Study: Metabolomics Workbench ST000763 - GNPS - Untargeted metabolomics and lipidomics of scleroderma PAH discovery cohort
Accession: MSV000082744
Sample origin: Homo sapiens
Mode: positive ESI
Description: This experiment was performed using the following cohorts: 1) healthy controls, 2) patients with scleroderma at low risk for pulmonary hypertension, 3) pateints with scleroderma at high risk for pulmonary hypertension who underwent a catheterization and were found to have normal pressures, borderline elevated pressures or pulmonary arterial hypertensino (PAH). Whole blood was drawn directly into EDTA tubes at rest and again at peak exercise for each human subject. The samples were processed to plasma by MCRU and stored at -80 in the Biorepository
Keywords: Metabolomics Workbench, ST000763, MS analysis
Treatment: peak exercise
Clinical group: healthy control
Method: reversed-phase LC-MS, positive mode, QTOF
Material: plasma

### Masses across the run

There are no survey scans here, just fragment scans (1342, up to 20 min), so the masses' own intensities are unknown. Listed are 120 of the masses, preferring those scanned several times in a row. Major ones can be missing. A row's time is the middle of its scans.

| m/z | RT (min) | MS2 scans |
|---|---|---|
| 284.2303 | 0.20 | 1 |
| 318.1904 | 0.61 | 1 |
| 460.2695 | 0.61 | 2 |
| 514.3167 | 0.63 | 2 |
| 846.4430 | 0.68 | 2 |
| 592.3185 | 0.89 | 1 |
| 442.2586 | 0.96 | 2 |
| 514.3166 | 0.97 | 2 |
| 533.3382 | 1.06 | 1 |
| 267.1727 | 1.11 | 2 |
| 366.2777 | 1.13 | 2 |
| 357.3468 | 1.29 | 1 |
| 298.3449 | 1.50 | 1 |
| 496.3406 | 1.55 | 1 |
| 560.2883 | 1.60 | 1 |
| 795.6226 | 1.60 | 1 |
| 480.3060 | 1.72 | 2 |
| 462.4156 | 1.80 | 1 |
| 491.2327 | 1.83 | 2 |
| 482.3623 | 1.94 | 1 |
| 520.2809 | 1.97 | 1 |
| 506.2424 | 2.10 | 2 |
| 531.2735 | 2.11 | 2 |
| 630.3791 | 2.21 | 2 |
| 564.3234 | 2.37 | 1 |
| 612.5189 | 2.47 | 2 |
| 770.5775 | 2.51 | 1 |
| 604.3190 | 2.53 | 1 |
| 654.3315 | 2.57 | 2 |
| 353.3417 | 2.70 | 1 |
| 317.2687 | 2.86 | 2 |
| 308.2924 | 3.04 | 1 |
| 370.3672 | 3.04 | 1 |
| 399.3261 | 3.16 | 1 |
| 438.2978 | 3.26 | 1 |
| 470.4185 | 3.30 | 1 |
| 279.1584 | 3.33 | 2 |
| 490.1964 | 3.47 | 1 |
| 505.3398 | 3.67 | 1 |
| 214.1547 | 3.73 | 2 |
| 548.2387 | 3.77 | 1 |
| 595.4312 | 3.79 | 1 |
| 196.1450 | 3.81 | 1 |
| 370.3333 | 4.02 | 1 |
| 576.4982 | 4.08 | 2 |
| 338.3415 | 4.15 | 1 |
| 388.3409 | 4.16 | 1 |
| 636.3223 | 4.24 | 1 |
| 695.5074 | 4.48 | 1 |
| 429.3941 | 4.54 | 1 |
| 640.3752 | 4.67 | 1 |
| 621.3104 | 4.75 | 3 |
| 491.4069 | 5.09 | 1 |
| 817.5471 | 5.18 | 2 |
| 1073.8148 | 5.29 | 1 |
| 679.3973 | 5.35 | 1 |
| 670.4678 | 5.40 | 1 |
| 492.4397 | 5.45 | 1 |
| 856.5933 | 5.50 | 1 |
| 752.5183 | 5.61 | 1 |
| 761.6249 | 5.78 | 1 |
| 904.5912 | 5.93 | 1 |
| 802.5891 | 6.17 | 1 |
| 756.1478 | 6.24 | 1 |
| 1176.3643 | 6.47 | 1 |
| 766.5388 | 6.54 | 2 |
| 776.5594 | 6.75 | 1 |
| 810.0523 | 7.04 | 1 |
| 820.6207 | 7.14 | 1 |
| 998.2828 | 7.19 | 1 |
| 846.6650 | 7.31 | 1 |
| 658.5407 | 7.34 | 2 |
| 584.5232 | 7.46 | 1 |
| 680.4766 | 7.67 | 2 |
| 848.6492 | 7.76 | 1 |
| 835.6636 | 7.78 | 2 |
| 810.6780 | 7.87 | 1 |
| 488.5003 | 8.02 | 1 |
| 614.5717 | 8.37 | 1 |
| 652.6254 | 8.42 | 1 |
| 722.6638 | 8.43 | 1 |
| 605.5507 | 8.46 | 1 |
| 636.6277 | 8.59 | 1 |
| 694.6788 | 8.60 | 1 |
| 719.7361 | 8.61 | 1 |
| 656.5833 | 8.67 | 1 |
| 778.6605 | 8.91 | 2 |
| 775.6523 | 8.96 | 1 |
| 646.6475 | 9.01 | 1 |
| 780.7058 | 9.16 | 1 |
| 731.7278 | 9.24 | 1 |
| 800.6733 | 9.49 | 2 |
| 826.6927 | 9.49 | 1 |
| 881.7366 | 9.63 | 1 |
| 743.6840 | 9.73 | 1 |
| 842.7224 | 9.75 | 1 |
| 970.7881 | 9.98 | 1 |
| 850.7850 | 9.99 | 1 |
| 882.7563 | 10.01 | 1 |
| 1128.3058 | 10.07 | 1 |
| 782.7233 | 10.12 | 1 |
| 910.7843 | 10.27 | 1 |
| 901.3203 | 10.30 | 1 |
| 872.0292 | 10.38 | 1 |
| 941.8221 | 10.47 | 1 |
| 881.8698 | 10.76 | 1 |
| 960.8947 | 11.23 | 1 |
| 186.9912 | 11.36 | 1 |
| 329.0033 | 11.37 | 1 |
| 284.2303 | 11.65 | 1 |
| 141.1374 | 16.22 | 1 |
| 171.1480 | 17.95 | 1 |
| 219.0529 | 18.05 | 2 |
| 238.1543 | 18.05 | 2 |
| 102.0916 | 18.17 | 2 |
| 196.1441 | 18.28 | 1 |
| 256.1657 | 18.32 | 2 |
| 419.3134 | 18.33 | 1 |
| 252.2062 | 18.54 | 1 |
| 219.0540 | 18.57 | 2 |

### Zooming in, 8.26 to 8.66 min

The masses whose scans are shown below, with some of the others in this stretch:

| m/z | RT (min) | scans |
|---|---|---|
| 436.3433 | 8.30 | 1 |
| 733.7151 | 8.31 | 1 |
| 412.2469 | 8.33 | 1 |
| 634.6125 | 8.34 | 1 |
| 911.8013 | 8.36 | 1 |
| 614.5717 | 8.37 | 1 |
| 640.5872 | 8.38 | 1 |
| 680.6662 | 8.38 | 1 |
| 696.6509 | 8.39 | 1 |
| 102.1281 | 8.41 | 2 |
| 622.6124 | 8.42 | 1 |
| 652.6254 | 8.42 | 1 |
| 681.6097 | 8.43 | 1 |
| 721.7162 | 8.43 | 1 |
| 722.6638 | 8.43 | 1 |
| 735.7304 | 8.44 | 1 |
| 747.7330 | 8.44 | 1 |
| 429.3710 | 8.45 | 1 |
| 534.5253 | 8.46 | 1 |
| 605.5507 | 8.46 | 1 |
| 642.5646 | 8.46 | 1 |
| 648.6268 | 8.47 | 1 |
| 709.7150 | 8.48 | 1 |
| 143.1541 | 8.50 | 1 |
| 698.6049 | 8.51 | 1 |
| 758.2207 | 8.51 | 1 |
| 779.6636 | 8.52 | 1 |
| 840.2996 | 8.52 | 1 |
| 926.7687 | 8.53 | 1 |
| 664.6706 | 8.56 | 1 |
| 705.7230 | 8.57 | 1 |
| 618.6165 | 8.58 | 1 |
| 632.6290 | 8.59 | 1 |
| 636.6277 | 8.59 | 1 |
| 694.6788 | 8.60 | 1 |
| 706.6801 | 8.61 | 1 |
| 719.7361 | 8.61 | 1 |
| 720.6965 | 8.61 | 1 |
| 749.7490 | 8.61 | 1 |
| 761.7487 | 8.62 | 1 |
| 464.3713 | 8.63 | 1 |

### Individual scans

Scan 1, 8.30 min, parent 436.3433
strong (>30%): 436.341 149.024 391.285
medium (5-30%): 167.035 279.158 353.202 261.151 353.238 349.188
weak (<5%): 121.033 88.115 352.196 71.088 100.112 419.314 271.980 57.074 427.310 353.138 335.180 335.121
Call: C26H46NO4+; most likely C26H42O4 as [M+NH4]+. No structure assigned. A better scan would help confirm this. Estimated probability 0.77.
Peak formulas, by exact mass: 149.024: C8H5O3+ | 167.035: C8H7O4+ | 279.158: C16H23O4+ | 391.285: C24H39O4+ (loss of C2H7N) | 419.314: C26H43O4+ (loss of NH3) | 436.341: precursor

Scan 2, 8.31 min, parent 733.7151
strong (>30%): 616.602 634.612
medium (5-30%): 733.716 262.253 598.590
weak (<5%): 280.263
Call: Candidate ion formulas, none certain: C47H93N2O3+, score 0.21.

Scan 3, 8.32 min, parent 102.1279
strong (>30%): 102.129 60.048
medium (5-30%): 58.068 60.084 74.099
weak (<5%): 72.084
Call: Ion formula probably C6H16N+.

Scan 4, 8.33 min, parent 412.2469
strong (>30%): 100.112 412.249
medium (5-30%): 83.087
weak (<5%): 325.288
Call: Low-mass fragments fit 100.112 C6H14N+. Candidate ion formulas, none certain: C25H34NO4+, score 0.20; C18H39NO7P+, score 0.18.

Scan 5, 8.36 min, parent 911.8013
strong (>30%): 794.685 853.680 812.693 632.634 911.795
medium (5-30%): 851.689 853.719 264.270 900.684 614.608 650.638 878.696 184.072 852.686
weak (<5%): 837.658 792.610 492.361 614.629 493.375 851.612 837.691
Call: Likely the lipid HexCer 48:2;O2 (C54H103NO8, [M+NH4]+). Estimated probability 0.83.
Peak formulas, by exact mass: 264.270: C18H34N+ | 614.608: C38H80NO4+ | 632.634: C42H82NO2+ | 794.685: C48H92NO7+ | 812.693: C48H94NO8+ (loss of C6H13N) | 853.719: C50H97N2O8+ (loss of C4H10) | 911.795: precursor

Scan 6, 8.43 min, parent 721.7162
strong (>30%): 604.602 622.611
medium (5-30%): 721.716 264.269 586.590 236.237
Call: Candidate ion formulas, none certain: C46H93N2O3+, score 0.28.

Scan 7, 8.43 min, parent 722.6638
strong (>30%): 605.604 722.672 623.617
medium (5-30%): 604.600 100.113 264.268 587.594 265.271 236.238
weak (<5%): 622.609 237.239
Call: Ion formula probably C45H88NO5+. Estimated probability 0.57.
Peak formulas, by exact mass: 100.113: C6H14N+ | 236.238: C16H30N+ | 264.268: C18H34N+ | 604.600: C40H78NO2+ | 605.604: C44H77+ | 623.617: C44H79O+ | 722.672: precursor

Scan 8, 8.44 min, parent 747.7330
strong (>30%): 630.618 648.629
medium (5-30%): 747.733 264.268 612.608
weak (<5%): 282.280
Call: Tentatively the lipid Cer 48:3;O2 (C48H91NO3, [M+NH4]+). Estimated probability 0.64.
Peak formulas, by exact mass: 264.268: C18H34N+ | 630.618: C42H80NO2+ | 648.629: C42H82NO3+ (loss of C6H13N) | 747.733: precursor

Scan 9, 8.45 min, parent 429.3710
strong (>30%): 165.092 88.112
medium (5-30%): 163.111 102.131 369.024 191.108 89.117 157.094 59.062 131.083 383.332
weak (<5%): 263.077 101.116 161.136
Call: Low-mass fragments fit 165.092 C10H13O2+, 88.112 C5H14N+. Candidate ion formulas, none certain: C24H49N2O4+, score 0.11.

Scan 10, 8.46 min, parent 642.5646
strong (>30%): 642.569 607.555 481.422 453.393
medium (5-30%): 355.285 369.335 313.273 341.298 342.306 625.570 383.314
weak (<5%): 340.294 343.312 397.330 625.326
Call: Ion formula C38H76NO6+; adduct and structure open. Estimated probability 0.93. Class: Glycerolipids.
Peak formulas, by exact mass: 313.273: C19H37O3+ | 355.285: C21H39O4+ | 369.335: C23H45O3+ | 383.314: C23H43O4+ | 453.393: C28H53O4+ | 642.569: precursor

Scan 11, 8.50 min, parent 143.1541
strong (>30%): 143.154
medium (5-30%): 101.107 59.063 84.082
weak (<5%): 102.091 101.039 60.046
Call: C8H19N2+; most likely C8H18N2 as [M+H]+. No structure assigned. Estimated probability 0.87. Class: Organonitrogen compounds.
Candidates for C8H18N2 [M+H]+, with the chance of each: N,N'-di(propan-2-yl)ethene-1,2-diamine, CC(C)NC=CNC(C)C: 0.06 | N,N'-di(propan-2-yl)ethanimidamide, CC(=NC(C)C)NC(C)C: 0.06 | not listed: 0.88
Peak formulas, by exact mass: 84.082: C5H10N+ (loss of C3H9N) | 101.107: C5H13N2+ (loss of C3H6) | 143.154: precursor

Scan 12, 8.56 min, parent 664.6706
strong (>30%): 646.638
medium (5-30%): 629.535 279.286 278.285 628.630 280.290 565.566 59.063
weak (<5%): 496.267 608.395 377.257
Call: Candidate ion formulas, none certain: C47H86N+, score 0.09.

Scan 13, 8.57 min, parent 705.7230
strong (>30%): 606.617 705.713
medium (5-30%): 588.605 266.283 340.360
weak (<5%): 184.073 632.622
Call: Candidate ion formulas, none certain: C46H93N2O2+, score 0.54. Top candidate: [M+H]+ of C46H92N2O2. Assuming C46H93N2O2+: fragment formulas: 606.617 C40H80NO2+, 588.605 C40H78NO+, 340.360 C22H46NO+, 266.283 C18H36N+.

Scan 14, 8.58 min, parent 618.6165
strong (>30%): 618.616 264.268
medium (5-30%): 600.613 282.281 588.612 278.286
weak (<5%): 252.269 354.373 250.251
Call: Ion formula C41H80NO2+; adduct and structure open. A better scan would help confirm this. Estimated probability 0.98.
Peak formulas, by exact mass: 252.269: C17H34N+ | 264.268: C18H34N+ | 278.286: C19H36N+ | 354.373: C23H48NO+ | 618.616: precursor

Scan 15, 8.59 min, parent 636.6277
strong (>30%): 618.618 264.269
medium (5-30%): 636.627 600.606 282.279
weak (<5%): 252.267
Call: The fragments point to ceramide: Cer 18:1;O2/23:0, C41H81NO3, [M+H]+. Double-bond positions are not determined.
Peak formulas, by exact mass: 264.269: C18H34N+ | 282.279: C18H36NO+ | 600.606: C41H78NO+ (loss of 2 H2O) | 618.618: C41H80NO2+ (loss of H2O) | 636.627: precursor

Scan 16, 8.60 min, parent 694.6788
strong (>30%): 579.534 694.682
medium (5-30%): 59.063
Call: Likely inorganic or metal-containing ion. Estimated probability 0.80.

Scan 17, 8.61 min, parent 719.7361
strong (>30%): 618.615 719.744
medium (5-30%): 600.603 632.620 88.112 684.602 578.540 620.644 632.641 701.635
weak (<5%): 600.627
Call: Low-mass fragments fit 88.112 C5H14N+. Candidate ion formulas, none certain: C47H95N2O2+, score 0.16.

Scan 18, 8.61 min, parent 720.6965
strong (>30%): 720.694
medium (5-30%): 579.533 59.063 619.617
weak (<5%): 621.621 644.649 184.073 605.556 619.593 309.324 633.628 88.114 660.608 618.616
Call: Candidate ion formulas, none certain: C45H90N3O3+, score 0.36.

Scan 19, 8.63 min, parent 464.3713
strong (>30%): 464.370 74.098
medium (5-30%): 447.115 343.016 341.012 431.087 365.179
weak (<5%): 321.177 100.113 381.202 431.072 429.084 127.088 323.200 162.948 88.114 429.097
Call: Ion formula probably C28H50NO4+. A better scan would help confirm this.

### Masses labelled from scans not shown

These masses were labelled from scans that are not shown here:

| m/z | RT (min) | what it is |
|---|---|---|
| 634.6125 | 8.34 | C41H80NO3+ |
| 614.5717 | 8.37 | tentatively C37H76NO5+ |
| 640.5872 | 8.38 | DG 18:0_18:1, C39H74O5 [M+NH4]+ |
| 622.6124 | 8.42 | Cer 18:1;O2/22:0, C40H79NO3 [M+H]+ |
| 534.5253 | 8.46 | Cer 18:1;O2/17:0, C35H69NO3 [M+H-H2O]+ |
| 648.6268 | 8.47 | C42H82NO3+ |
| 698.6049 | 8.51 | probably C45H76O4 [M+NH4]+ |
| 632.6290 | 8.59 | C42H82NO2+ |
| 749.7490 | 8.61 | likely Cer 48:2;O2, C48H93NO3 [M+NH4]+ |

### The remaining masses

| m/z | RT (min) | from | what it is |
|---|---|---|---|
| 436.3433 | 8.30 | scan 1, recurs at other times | probably C26H42O4 [M+NH4]+ (perhaps background, or a peak's tail) |
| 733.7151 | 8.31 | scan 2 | not assigned |
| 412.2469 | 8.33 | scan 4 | not assigned |
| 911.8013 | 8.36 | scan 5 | likely HexCer 48:2;O2, C54H103NO8 [M+NH4]+ |
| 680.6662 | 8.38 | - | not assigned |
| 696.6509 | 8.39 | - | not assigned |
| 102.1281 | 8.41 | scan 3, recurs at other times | tentatively C6H16N+ (perhaps background, or a peak's tail) |
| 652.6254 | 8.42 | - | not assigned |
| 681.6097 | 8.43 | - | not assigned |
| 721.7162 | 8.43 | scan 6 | not assigned |
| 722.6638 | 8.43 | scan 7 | tentatively C45H88NO5+ |
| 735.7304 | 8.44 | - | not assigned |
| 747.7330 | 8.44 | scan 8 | tentatively Cer 48:3;O2, C48H91NO3 [M+NH4]+ |
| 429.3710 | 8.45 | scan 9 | not assigned |
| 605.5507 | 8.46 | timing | probably [M+H-H2O]+ of the molecule that gives 640.5872 (DG 18:0_18:1) |
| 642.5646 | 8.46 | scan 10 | C38H76NO6+ |
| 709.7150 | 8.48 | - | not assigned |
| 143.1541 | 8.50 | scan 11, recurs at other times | probably C8H18N2 [M+H]+ (perhaps background, or a peak's tail) |
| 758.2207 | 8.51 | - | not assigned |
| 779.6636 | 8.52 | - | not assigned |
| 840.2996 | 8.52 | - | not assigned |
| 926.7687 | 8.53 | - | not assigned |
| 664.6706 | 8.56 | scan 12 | not assigned |
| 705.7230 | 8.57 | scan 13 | not assigned |
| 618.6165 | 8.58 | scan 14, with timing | probably [M+H-H2O]+ of the molecule that gives 636.6277 (Cer 18:1;O2/23:0) |
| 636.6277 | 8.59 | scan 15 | Cer 18:1;O2/23:0, C41H81NO3 [M+H]+ |
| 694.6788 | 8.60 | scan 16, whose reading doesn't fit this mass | not assigned |
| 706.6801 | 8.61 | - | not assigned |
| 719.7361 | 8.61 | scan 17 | not assigned |
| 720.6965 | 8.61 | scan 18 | not assigned |
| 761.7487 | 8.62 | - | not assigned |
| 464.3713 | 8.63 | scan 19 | tentatively C28H50NO4+ |

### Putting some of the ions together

- At 8.38 min, 2 masses probably come from one molecule, DG 18:0_18:1 (C39H74O5): 640.5872 [M+NH4]+ and 605.5507 [M+H-H2O]+.
- At 8.59 min, 2 masses probably come from one molecule, Cer 18:1;O2/23:0 (C41H81NO3): 636.6277 [M+H]+ and 618.6165 [M+H-H2O]+.